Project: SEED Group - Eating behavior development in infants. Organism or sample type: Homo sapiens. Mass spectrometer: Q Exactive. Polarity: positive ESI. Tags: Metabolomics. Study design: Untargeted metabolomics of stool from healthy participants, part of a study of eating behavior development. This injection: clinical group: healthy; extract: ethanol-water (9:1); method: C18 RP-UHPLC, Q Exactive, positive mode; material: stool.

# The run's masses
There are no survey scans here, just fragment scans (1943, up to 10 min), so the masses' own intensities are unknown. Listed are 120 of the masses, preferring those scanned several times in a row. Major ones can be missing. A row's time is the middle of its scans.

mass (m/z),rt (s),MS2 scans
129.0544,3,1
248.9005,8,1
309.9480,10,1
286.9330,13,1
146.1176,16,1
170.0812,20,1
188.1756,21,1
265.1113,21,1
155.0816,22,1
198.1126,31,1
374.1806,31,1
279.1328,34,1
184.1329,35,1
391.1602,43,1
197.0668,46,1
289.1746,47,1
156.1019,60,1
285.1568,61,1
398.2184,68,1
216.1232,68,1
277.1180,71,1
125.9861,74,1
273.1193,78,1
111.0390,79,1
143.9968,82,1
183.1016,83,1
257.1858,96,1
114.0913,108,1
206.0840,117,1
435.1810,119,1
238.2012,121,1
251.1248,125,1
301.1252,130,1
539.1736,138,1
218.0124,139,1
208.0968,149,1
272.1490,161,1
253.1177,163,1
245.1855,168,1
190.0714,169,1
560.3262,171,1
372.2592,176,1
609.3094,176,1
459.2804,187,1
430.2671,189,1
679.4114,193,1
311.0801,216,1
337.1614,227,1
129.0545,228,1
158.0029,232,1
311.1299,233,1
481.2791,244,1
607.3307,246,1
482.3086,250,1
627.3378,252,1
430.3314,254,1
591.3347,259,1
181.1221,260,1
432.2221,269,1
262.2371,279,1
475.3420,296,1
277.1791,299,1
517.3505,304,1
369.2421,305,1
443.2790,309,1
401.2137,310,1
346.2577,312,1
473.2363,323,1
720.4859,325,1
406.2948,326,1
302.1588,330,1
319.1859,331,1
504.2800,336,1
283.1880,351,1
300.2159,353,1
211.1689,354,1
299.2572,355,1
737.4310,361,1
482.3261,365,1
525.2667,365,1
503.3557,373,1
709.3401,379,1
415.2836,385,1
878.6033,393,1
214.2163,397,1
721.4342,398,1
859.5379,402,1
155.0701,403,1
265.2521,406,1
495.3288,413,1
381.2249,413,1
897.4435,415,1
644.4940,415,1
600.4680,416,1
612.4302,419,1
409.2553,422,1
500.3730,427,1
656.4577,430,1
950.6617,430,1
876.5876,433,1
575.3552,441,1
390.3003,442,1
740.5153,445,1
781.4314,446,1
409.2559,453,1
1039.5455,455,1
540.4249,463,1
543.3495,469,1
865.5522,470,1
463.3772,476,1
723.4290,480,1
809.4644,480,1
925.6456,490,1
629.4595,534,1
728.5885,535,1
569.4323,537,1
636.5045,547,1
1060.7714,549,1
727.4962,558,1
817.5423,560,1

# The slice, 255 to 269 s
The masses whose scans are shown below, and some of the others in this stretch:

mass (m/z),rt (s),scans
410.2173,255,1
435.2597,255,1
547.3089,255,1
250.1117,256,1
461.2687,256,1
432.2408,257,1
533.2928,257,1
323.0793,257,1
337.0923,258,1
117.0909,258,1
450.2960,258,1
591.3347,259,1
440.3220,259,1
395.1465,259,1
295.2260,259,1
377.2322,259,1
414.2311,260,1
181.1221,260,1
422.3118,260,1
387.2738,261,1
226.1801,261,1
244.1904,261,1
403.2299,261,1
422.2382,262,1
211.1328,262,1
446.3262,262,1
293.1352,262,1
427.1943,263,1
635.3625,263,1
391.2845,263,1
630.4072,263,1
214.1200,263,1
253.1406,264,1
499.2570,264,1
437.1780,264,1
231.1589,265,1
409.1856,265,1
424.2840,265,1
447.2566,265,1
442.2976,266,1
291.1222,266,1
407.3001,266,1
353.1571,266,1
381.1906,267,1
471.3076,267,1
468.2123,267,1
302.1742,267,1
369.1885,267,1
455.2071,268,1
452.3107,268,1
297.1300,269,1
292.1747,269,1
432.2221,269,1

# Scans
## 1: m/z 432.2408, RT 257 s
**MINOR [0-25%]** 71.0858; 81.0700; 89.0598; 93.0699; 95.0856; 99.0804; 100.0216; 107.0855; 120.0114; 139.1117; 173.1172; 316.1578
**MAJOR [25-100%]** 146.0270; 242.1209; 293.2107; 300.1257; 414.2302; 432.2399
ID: C21H38NO6S+; most likely C21H37NO6S as [M+H]+. No structure assigned.
Fragment ions:
71.0858 C5H11+
81.0700 C6H9+
93.0699 C7H9+
95.0856 C7H11+
99.0804 C6H11O+
100.0216 C4H6NS+
107.0855 C8H11+
120.0114 C3H6NO2S+
139.1117 C9H15O+
146.0270 C5H8NO2S+
173.1172 C9H17O3+
242.1209 C12H20NO2S+ loss of C9H18O4
293.2107 C18H29O3+ loss of C3H9NO3S
300.1257 C14H22NO4S+ loss of C7H16O2
316.1578 C15H26NO4S+ loss of C6H12O2
414.2302 C21H36NO5S+ loss of H2O
432.2399 C21H38NO6S+ (precursor)

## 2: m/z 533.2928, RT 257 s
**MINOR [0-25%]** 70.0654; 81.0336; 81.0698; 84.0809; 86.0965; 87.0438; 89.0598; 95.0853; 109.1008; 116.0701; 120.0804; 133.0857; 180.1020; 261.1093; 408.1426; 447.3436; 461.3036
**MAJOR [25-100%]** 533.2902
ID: Low-mass fragments fit 120.0804 C8H10N+, 116.0701 C5H10NO2+, 109.1008 C8H13+, 95.0853 C7H11+, 89.0598 C4H9O2+, 87.0438 C4H7O2+, 86.0965 C5H12N+, 84.0809 C5H10N+, 81.0698 C6H9+, 81.0336 C5H5O+, 70.0654 C4H8N+.

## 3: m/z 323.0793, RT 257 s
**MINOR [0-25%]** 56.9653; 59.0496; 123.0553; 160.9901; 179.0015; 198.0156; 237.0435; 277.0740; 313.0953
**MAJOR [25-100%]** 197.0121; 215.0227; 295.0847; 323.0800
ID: Reads as metal adduct ion.

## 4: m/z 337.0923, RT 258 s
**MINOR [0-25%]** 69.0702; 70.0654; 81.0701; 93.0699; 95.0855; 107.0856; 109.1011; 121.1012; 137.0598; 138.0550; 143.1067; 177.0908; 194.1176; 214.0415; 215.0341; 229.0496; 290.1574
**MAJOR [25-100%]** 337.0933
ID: Low-mass fragments fit 109.1011 C8H13+, 107.0856 C8H11+, 95.0855 C7H11+, 93.0699 C7H9+, 81.0701 C6H9+, 70.0654 C4H8N+, 69.0702 C5H9+.

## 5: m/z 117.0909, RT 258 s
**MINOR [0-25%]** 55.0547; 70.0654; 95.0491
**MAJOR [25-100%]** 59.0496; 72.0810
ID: Composition C6H13O2+; not identified further.
Fragment ions:
59.0496 C3H7O+ loss of C3H6O

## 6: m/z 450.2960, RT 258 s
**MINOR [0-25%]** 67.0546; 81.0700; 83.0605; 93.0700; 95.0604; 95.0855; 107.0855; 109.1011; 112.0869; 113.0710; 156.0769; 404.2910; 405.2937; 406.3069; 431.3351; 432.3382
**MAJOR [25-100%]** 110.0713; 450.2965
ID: Ion formula probably C24H40N3O5+.
Fragment ions:
67.0546 C5H7+
81.0700 C6H9+
83.0605 C4H7N2+
95.0604 C5H7N2+
95.0855 C7H11+
107.0855 C8H11+
110.0713 C5H8N3+
112.0869 C5H10N3+
156.0769 C6H10N3O2+
404.2910 C23H38N3O3+ loss of CH2O2
406.3069 C23H40N3O3+ loss of CO2
450.2965 C24H40N3O5+ (precursor)

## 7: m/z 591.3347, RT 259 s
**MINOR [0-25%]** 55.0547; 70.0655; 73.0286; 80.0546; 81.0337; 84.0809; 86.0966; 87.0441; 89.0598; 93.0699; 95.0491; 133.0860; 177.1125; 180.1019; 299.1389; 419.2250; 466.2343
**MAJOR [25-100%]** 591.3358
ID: Low-mass fragments fit 133.0860 C6H13O3+, 93.0699 C7H9+, 89.0598 C4H9O2+, 87.0441 C4H7O2+, 86.0966 C5H12N+, 84.0809 C5H10N+, 81.0337 C5H5O+, 73.0286 C3H5O2+, 70.0655 C4H8N+, 55.0547 C4H7+.

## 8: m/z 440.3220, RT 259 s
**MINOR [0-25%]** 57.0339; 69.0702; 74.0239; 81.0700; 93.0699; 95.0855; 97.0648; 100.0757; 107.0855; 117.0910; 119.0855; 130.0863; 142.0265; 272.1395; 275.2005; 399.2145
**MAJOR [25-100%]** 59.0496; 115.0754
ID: C21H46NO8+; most likely C21H42O8 as [M+NH4]+. No structure assigned. Likely class: Organooxygen compounds. A better scan would help confirm this.
Fragment ions:
57.0339 C3H5O+
59.0496 C3H7O+
69.0702 C5H9+
81.0700 C6H9+
93.0699 C7H9+
95.0855 C7H11+
97.0648 C6H9O+
107.0855 C8H11+
115.0754 C6H11O2+
117.0910 C6H13O2+
119.0855 C9H11+

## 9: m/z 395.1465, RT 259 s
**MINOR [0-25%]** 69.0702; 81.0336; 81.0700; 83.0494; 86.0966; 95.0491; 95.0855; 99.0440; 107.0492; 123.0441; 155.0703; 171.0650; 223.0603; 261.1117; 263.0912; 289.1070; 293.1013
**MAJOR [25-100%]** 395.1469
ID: Formula candidates: C23H23O6+, score 0.59; C21H24NaO6+, score 0.25; C18H23N2O8+, score 0.14. Assuming C23H23O6+: fragment formulas: 293.1013 C15H17O6+, 289.1070 C16H17O5+, 263.0912 C14H15O5+, 261.1117 C15H17O4+, 223.0603 C11H11O5+, 171.0650 C8H11O4+, 155.0703 C8H11O3+, 123.0441 C7H7O2+, 107.0492 C7H7O+, 99.0440 C5H7O2+, 95.0855 C7H11+, 95.0491 C6H7O+, 83.0494 C5H7O+, 81.0700 C6H9+, 81.0336 C5H5O+, 69.0702 C5H9+.

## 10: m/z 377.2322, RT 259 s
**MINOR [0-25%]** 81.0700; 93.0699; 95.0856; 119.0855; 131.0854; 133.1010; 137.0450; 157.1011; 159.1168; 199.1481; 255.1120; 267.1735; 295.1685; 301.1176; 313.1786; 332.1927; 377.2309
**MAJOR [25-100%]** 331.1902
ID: C22H33O5+; most likely C22H32O5 as [M+H]+. No structure assigned.
Fragment ions:
81.0700 C6H9+
93.0699 C7H9+
95.0856 C7H11+
119.0855 C9H11+
131.0854 C10H11+
133.1010 C10H13+
137.0450 C4H9O5+
157.1011 C12H13+
159.1168 C12H15+
199.1481 C15H19+ loss of C7H14O5
267.1735 C19H23O+
295.1685 C20H23O2+
313.1786 C20H25O3+
331.1902 C20H27O4+ loss of C2H6O
377.2309 C22H33O5+ (precursor)

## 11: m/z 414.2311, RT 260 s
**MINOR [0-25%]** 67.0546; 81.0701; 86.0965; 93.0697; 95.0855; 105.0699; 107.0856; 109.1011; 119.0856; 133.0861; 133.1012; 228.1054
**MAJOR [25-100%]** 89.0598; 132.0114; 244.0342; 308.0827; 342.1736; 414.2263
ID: Appears at about the same time as scan 1, and the two masses fit one molecule, C21H37NO6S, as [M+H]+ there and [M+H-H2O]+ here. From this scan alone: Low-mass fragments fit 133.1012 C10H13+, 133.0861 C6H13O3+, 119.0856 C9H11+, 109.1011 C8H13+, 107.0856 C8H11+, 105.0699 C8H9+, 95.0855 C7H11+, 93.0697 C7H9+, 89.0598 C4H9O2+, 86.0965 C5H12N+, 81.0701 C6H9+, 67.0546 C5H7+.

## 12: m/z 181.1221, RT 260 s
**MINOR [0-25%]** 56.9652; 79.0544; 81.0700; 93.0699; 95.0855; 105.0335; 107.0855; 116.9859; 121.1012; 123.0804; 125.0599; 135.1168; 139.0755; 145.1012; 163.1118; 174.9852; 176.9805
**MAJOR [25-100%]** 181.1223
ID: [M+H]+ of C11H16O2, probably Dihydroactinidiolide, CC1(C)CCCC2(C)OC(=O)C=C12. Likely class: Benzofurans.
Structure candidates for C11H16O2 [M+H]+, most likely first:
Dihydroactinidiolide, CC1(C)CCCC2(C)OC(=O)C=C12 0.82
other 0.18
Fragment ions:
79.0544 C6H7+ loss of C5H10O2
81.0700 C6H9+ loss of C5H8O2
93.0699 C7H9+ loss of C4H8O2
95.0855 C7H11+ loss of C4H6O2
107.0855 C8H11+ loss of C3H6O2
123.0804 C8H11O+ loss of C3H6O
125.0599 C7H9O2+ loss of C4H8
135.1168 C10H15+ loss of CH2O2
139.0755 C8H11O2+ loss of C3H6
145.1012 C11H13+ loss of 2 H2O
163.1118 C11H15O+ loss of H2O
181.1223 C11H17O2+ (precursor)

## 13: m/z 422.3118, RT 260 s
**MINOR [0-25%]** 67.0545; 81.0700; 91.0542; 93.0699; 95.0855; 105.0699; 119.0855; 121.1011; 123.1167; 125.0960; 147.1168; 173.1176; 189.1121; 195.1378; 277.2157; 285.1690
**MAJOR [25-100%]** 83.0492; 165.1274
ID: Likely the lipid MG 18:1;O3 (C21H40O7, [M+NH4]+). A better scan would help confirm this.
Fragment ions:
67.0545 C5H7+
81.0700 C6H9+
83.0492 C5H7O+
91.0542 C7H7+
93.0699 C7H9+
95.0855 C7H11+
105.0699 C8H9+
119.0855 C9H11+
123.1167 C9H15+
125.0960 C8H13O+
147.1168 C11H15+
165.1274 C11H17O+
173.1176 C9H17O3+
189.1121 C9H17O4+
195.1378 C12H19O2+
277.2157 C18H29O2+

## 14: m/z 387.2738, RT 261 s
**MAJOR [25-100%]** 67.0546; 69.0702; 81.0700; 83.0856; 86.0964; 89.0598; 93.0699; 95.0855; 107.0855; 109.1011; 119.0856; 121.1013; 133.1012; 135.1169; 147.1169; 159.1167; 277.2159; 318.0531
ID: Low-mass fragments fit 159.1167 C12H15+, 147.1169 C11H15+, 135.1169 C10H15+, 133.1012 C10H13+, 119.0856 C9H11+, 109.1011 C8H13+, 107.0855 C8H11+, 95.0855 C7H11+, 93.0699 C7H9+, 89.0598 C4H9O2+, 86.0964 C5H12N+, 83.0856 C6H11+, 81.0700 C6H9+, 69.0702 C5H9+, 67.0546 C5H7+.

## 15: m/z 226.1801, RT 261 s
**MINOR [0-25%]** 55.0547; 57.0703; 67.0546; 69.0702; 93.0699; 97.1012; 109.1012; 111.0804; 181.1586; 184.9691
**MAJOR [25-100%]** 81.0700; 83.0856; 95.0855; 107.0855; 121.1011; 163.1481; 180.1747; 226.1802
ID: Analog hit: FA 13:1;O2 | [M+H-H2O]+ | delta -0.9840 | +HN -O. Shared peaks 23, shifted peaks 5. That gives C13H24NO2+. Probably O replaced by NH (such as acid to amide); the site is not known. The link is tentative.
Fragment ions:
55.0547 C4H7+ loss of C9H17NO2
57.0703 C4H9+ loss of C9H15NO2
67.0546 C5H7+ loss of C8H17NO2
69.0702 C5H9+ loss of C8H15NO2
81.0700 C6H9+ loss of C7H15NO2
83.0856 C6H11+ loss of C7H13NO2
93.0699 C7H9+ loss of C6H15NO2
95.0855 C7H11+ loss of C6H13NO2
97.1012 C7H13+ loss of C6H11NO2
107.0855 C8H11+ loss of C5H13NO2
109.1012 C8H13+ loss of C5H11NO2
111.0804 C7H11O+ loss of C6H13NO
163.1481 C12H19+ loss of CH5NO2
180.1747 C12H22N+ loss of CH2O2
181.1586 C12H21O+ loss of CH3NO
226.1802 C13H24NO2+ (precursor)

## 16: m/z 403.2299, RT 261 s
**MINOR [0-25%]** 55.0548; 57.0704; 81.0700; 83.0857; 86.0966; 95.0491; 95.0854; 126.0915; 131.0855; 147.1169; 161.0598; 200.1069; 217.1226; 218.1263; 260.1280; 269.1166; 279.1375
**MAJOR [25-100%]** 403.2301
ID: Low-mass fragments fit 147.1169 C11H15+, 131.0855 C10H11+, 126.0915 C7H12NO+, 95.0854 C7H11+, 86.0966 C5H12N+, 83.0857 C6H11+, 81.0700 C6H9+, 57.0704 C4H9+, 55.0548 C4H7+.

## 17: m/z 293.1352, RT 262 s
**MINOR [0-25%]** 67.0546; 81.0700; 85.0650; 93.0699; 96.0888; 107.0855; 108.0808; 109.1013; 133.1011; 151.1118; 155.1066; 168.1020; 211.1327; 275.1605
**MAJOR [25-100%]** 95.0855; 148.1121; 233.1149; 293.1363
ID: Ion formula probably C14H22NaO5+.
Fragment ions:
67.0546 C5H7+
81.0700 C6H9+
85.0650 C5H9O+
93.0699 C7H9+
95.0855 C7H11+ loss of C7H11NaO5
107.0855 C8H11+ loss of C6H11NaO5
109.1013 C8H13+ loss of C6H9NaO5
133.1011 C10H13+ loss of C4H9NaO5
151.1118 C10H15O+ loss of C4H7NaO4
155.1066 C9H15O2+ loss of C5H7NaO3
211.1327 C12H19O3+ loss of C2H3NaO2
233.1149 C12H18NaO3+ loss of C2H4O2
293.1363 C14H22NaO5+ (precursor)

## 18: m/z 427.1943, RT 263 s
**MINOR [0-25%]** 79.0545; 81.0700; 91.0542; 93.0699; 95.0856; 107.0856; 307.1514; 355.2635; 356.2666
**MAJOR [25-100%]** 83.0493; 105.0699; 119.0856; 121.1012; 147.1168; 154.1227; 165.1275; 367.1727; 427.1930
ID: Mass differences fit C2H4O2 to 367.1727. Low-mass fragments fit 165.1275 C11H17O+, 154.1227 C9H16NO+, 147.1168 C11H15+, 119.0856 C9H11+, 107.0856 C8H11+, 105.0699 C8H9+, 95.0856 C7H11+, 93.0699 C7H9+, 91.0542 C7H7+, 83.0493 C5H7O+, 81.0700 C6H9+, 79.0545 C6H7+.

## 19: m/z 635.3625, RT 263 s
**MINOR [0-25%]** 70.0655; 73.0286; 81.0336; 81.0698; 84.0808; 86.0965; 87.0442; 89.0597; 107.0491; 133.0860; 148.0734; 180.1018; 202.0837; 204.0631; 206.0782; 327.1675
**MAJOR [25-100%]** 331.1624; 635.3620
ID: Low-mass fragments fit 133.0860 C6H13O3+, 89.0597 C4H9O2+, 87.0442 C4H7O2+, 86.0965 C5H12N+, 84.0808 C5H10N+, 81.0698 C6H9+, 81.0336 C5H5O+, 73.0286 C3H5O2+, 70.0655 C4H8N+.

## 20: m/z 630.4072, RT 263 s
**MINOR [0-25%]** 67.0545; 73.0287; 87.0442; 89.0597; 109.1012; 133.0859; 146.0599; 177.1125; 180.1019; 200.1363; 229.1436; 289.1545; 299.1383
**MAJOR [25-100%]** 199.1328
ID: Ion formula probably C29H60NO13+.
Fragment ions:
67.0545 C5H7+
73.0287 C3H5O2+
89.0597 C4H9O2+
109.1012 C8H13+
133.0859 C6H13O3+
199.1328 C11H19O3+
229.1436 C12H21O4+

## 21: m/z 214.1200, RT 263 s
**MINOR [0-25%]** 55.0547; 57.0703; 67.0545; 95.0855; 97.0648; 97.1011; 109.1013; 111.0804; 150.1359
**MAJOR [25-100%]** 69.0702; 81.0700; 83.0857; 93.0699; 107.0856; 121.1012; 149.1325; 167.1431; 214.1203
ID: Tentatively DEET, CCN(CC)C(=O)c1cccc(C)c1 (C12H17NO, [M+Na]+). Another ion of the same compound would help confirm this.
Fragment ions:
55.0547 C4H7+ loss of C8H10NNaO
57.0703 C4H9+ loss of C8H8NNaO
67.0545 C5H7+ loss of C7H10NNaO
69.0702 C5H9+ loss of C7H8NNaO
81.0700 C6H9+ loss of C6H8NNaO
83.0857 C6H11+ loss of C6H6NNaO
93.0699 C7H9+ loss of C5H8NNaO
95.0855 C7H11+ loss of C5H6NNaO
97.0648 C6H9O+ loss of C6H8NNa
97.1011 C7H13+ loss of C5H4NNaO
107.0856 C8H11+ loss of C4H6NNaO
109.1013 C8H13+ loss of C4H4NNaO
111.0804 C7H11O+ loss of C5H6NNa
149.1325 C11H17+ loss of CNNaO
214.1203 C12H17NNaO+ (precursor)

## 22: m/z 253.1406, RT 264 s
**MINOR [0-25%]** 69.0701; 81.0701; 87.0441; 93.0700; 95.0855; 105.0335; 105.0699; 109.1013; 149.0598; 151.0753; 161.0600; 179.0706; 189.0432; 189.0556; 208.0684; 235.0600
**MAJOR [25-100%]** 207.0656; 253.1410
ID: Composition C12H22NaO4+; not identified further. Another ion of the same compound would help confirm this.

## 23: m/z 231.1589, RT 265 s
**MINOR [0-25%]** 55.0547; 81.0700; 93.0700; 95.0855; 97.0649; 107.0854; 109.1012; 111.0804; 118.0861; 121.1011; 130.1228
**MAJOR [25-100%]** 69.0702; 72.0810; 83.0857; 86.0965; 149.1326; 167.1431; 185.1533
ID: Mass differences fit CH2O2 to 185.1533, CH2O2 + H2O to 167.1431. Low-mass fragments fit 109.1012 C8H13+, 97.0649 C6H9O+, 95.0855 C7H11+, 86.0965 C5H12N+, 83.0857 C6H11+, 81.0700 C6H9+, 72.0810 C4H10N+, 69.0702 C5H9+, 55.0547 C4H7+.

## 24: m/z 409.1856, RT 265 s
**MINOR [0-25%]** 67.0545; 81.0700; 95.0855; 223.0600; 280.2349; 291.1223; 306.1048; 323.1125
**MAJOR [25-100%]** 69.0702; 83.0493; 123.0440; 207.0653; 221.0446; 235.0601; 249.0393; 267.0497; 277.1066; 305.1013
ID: C21H29O8+; most likely C21H28O8 as [M+H]+. No structure assigned.
Fragment ions:
67.0545 C5H7+
69.0702 C5H9+
81.0700 C6H9+
83.0493 C5H7O+
95.0855 C7H11+
123.0440 C7H7O2+
207.0653 C11H11O4+
221.0446 C11H9O5+ loss of C10H20O3
223.0600 C11H11O5+ loss of C10H18O3
235.0601 C12H11O5+ loss of C9H18O3
249.0393 C12H9O6+ loss of C9H20O2
267.0497 C12H11O7+ loss of C9H18O
277.1066 C15H17O5+ loss of C6H12O3
291.1223 C16H19O5+ loss of C5H10O3
305.1013 C16H17O6+ loss of C5H12O2
323.1125 C16H19O7+ loss of C5H10O

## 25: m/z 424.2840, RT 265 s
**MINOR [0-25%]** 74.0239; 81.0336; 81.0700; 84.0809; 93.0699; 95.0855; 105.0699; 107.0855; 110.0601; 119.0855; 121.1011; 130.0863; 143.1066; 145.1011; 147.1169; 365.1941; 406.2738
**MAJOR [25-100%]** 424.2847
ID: Ion formula probably C27H38NO3+.
Fragment ions:
74.0239 C2H4NO2+
81.0336 C5H5O+
81.0700 C6H9+
84.0809 C5H10N+
93.0699 C7H9+
95.0855 C7H11+
105.0699 C8H9+
107.0855 C8H11+
110.0601 C6H8NO+
119.0855 C9H11+
130.0863 C6H12NO2+
143.1066 C8H15O2+
145.1011 C11H13+
147.1169 C11H15+
406.2738 C27H36NO2+ loss of H2O
424.2847 C27H38NO3+ (precursor)

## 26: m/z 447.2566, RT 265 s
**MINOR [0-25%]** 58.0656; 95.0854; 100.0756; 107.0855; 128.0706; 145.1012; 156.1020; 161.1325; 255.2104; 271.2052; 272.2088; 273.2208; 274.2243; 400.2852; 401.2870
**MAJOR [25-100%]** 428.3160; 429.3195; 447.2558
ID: Ion formula probably C20H40NaO9+. Another ion of the same compound would help confirm this.

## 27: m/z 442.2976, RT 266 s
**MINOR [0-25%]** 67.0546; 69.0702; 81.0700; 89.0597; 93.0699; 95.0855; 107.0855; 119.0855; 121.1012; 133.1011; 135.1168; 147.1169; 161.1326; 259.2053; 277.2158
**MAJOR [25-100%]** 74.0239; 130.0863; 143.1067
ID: Formula candidates: C24H44NO4S+, score 0.66. Assuming C24H44NO4S+: assigned product ions: 277.2158 C18H29O2+, 259.2053 C18H27O+, 161.1326 C12H17+, 147.1169 C11H15+, 143.1067 C8H15O2+, 135.1168 C10H15+, 133.1011 C10H13+, 130.0863 C6H12NO2+, 119.0855 C9H11+, 107.0855 C8H11+, 95.0855 C7H11+, 93.0699 C7H9+, 81.0700 C6H9+, 74.0239 C2H4NO2+, 69.0702 C5H9+, 67.0546 C5H7+.

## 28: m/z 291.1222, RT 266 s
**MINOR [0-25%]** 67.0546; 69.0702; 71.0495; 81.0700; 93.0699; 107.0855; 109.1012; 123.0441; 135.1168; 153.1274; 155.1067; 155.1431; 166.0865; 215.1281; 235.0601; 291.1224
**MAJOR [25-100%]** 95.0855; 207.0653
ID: Ion formula probably C16H19O5+.
Fragment ions:
67.0546 C5H7+
69.0702 C5H9+
71.0495 C4H7O+
81.0700 C6H9+
93.0699 C7H9+ loss of C9H10O5
95.0855 C7H11+ loss of C9H8O5
107.0855 C8H11+ loss of C8H8O5
109.1012 C8H13+ loss of C8H6O5
123.0441 C7H7O2+ loss of C9H12O3
135.1168 C10H15+ loss of C6H4O5
155.1067 C9H15O2+ loss of C7H4O3
207.0653 C11H11O4+ loss of C5H8O
235.0601 C12H11O5+ loss of C4H8
291.1224 C16H19O5+ (precursor)

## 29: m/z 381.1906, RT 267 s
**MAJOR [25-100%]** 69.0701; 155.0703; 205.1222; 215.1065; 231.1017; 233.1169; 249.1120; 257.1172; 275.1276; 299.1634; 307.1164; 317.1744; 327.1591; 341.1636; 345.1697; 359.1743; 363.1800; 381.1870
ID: C20H29O7+; most likely C20H28O7 as [M+H]+. No structure assigned.
Structure candidates for C20H28O7 [M+H]+, most likely first:
CC(C)=CCC1(O)C(=O)C(C(=O)C(C)C)=C(O)C1(O)C(=O)C=CC(C)(C)O 0.32
CC(C)=CC1OC(C)(C)C2CC3(O)C(=O)C(C(=O)C(C)C)=C(O)C3(O)C12O 0.04
CC(C)=CC1C(=O)C2(O)C(O)=C(C(=O)C(C)C)C(=O)C2(O)CC1C(C)(C)O 0.03
other 0.61
Fragment ions:
69.0701 C5H9+
155.0703 C8H11O3+
205.1222 C13H17O2+ loss of C7H12O5
215.1065 C14H15O2+ loss of C6H14O5
231.1017 C14H15O3+ loss of C6H14O4
233.1169 C14H17O3+ loss of C6H12O4
249.1120 C14H17O4+ loss of C6H12O3
275.1276 C16H19O4+ loss of C4H10O3
299.1634 C19H23O3+
307.1164 C16H19O6+ loss of C4H10O
317.1744 C19H25O4+ loss of CH2O2 + H2O
327.1591 C20H23O4+ loss of 3 H2O
345.1697 C20H25O5+ loss of 2 H2O
363.1800 C20H27O6+ loss of H2O
381.1870 C20H29O7+ (precursor)

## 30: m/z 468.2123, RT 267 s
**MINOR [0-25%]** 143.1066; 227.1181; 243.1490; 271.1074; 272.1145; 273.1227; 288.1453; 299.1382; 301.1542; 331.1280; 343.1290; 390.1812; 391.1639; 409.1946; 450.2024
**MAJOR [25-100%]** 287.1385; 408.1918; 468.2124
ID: C25H30N3O6+; most likely C25H29N3O6 as [M+H]+. No structure assigned. Likely class: Tetrapyrroles and derivatives.
Structure candidates for C25H29N3O6 [M+H]+, most likely first:
CCC1=C(C)C(=Cc2[nH]c(C=C3NC(=O)C(C)=C3CCC(=O)O)c(CCC(=O)O)c2C)NC1=O (in silico) 0.10
CCC1=C(C)C(=O)NC1=Cc1[nH]c(C=C2NC(=O)C(C)=C2CCC(=O)O)c(CCC(=O)O)c1C (in silico) 0.03
other 0.87
Fragment ions:
143.1066 C8H15O2+
227.1181 C14H15N2O+
243.1490 C15H19N2O+
271.1074 C15H15N2O3+ loss of C10H15NO3
272.1145 C15H16N2O3+•
273.1227 C15H17N2O3+ loss of C10H13NO3
287.1385 C16H19N2O3+ loss of C9H11NO3
288.1453 C13H22NO6+ loss of C12H8N2
299.1382 C17H19N2O3+ loss of C8H11NO3
301.1542 C17H21N2O3+ loss of C8H9NO3
331.1280 C17H19N2O5+ loss of C8H11NO
343.1290 C18H19N2O5+ loss of C7H11NO
390.1812 C23H24N3O3+ loss of C2H6O3
391.1639 C23H23N2O4+ loss of C2H7NO2
408.1918 C23H26N3O4+ loss of C2H4O2
450.2024 C25H28N3O5+ loss of H2O
468.2124 C25H30N3O6+ (precursor)

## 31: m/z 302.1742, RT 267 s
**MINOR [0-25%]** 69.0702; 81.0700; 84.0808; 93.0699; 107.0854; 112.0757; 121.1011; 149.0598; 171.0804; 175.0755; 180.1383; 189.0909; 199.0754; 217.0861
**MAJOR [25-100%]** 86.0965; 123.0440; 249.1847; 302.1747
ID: C18H24NO3+; most likely C18H23NO3 as [M+H]+. No structure assigned.
Structure candidates for C18H23NO3 [M+H]+, most likely first:
O=C(C=CC=CCCc1ccc(O)c(O)c1)N1CCCCC1 (in silico) 0.19
other 0.81
Fragment ions:
69.0702 C5H9+
81.0700 C6H9+
84.0808 C5H10N+
86.0965 C5H12N+
93.0699 C7H9+
107.0854 C8H11+ loss of C10H13NO3
112.0757 C6H10NO+ loss of C12H14O2
123.0440 C7H7O2+ loss of C11H17NO
149.0598 C9H9O2+ loss of C9H15NO
171.0804 C12H11O+ loss of C6H13NO2
175.0755 C11H11O2+ loss of C7H13NO
180.1383 C11H18NO+ loss of C7H6O2
189.0909 C12H13O2+ loss of C6H11NO
199.0754 C13H11O2+ loss of C5H13NO
217.0861 C13H13O3+ loss of C5H11N
302.1747 C18H24NO3+ (precursor)

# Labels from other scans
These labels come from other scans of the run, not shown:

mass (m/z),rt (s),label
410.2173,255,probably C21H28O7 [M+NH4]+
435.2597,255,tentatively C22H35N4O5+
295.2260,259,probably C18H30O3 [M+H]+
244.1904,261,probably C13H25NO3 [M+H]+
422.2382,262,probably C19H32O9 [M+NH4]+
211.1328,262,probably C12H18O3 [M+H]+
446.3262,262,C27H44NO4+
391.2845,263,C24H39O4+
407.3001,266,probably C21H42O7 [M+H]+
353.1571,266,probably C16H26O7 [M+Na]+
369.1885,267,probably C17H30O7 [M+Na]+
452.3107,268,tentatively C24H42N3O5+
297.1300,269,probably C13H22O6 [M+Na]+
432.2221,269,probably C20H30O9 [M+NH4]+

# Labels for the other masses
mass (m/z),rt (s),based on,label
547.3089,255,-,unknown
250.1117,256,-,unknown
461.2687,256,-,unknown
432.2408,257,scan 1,probably C21H37NO6S [M+H]+
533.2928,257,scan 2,unknown
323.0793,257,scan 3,probably a metal adduct ion
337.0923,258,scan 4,unknown
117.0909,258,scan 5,C6H13O2+
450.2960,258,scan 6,tentatively C24H40N3O5+
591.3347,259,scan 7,unknown
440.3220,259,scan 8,probably C21H42O8 [M+NH4]+
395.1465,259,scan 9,unknown
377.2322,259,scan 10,probably C22H32O5 [M+H]+
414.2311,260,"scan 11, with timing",probably [M+H-H2O]+ of the molecule that gives 432.2408 (C21H37NO6S)
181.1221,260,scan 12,"likely Dihydroactinidiolide, C11H16O2 [M+H]+"
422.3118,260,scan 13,"likely MG 18:1;O3, C21H40O7 [M+NH4]+"
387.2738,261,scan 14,unknown
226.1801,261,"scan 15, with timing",probably [M+H-H2O]+ of the molecule that gives 244.1904 (C13H25NO3)
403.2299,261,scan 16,unknown
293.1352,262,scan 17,tentatively C14H22NaO5+
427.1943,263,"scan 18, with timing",probably [M+Na]+ of the molecule that gives 422.2382 (C19H32O9)
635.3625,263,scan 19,unknown
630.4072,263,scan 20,tentatively C29H60NO13+
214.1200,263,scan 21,"tentatively DEET, C12H17NO [M+Na]+"
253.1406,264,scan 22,probably C12H22NaO4+
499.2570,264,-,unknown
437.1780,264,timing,probably [M+Na]+ of the molecule that gives 432.2221 (C20H30O9)
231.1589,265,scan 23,unknown
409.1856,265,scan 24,probably C21H28O8 [M+H]+
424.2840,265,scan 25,tentatively C27H38NO3+
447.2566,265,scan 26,tentatively C20H40NaO9+
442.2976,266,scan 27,unknown
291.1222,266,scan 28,tentatively C16H19O5+
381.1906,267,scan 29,probably C20H28O7 [M+H]+
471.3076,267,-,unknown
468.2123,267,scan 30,probably C25H29N3O6 [M+H]+
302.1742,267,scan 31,probably C18H23NO3 [M+H]+
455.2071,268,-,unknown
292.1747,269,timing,probably [M+NH4]+ of the molecule that gives 297.1300 (C13H22O6)

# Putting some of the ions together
- At 257 s, 2 masses probably come from one molecule, C21H37NO6S: 432.2408 [M+H]+ and 414.2311 [M+H-H2O]+.
- At 261 s, 2 masses probably come from one molecule, C13H25NO3: 244.1904 [M+H]+ and 226.1801 [M+H-H2O]+.
- At 262 s, 2 masses probably come from one molecule, C19H32O9: 422.2382 [M+NH4]+ and 427.1943 [M+Na]+.
- At 269 s, 2 masses probably come from one molecule, C13H22O6: 297.1300 [M+Na]+ and 292.1747 [M+NH4]+.
- At 269 s, 2 masses probably come from one molecule, C20H30O9: 432.2221 [M+NH4]+ and 437.1780 [M+Na]+.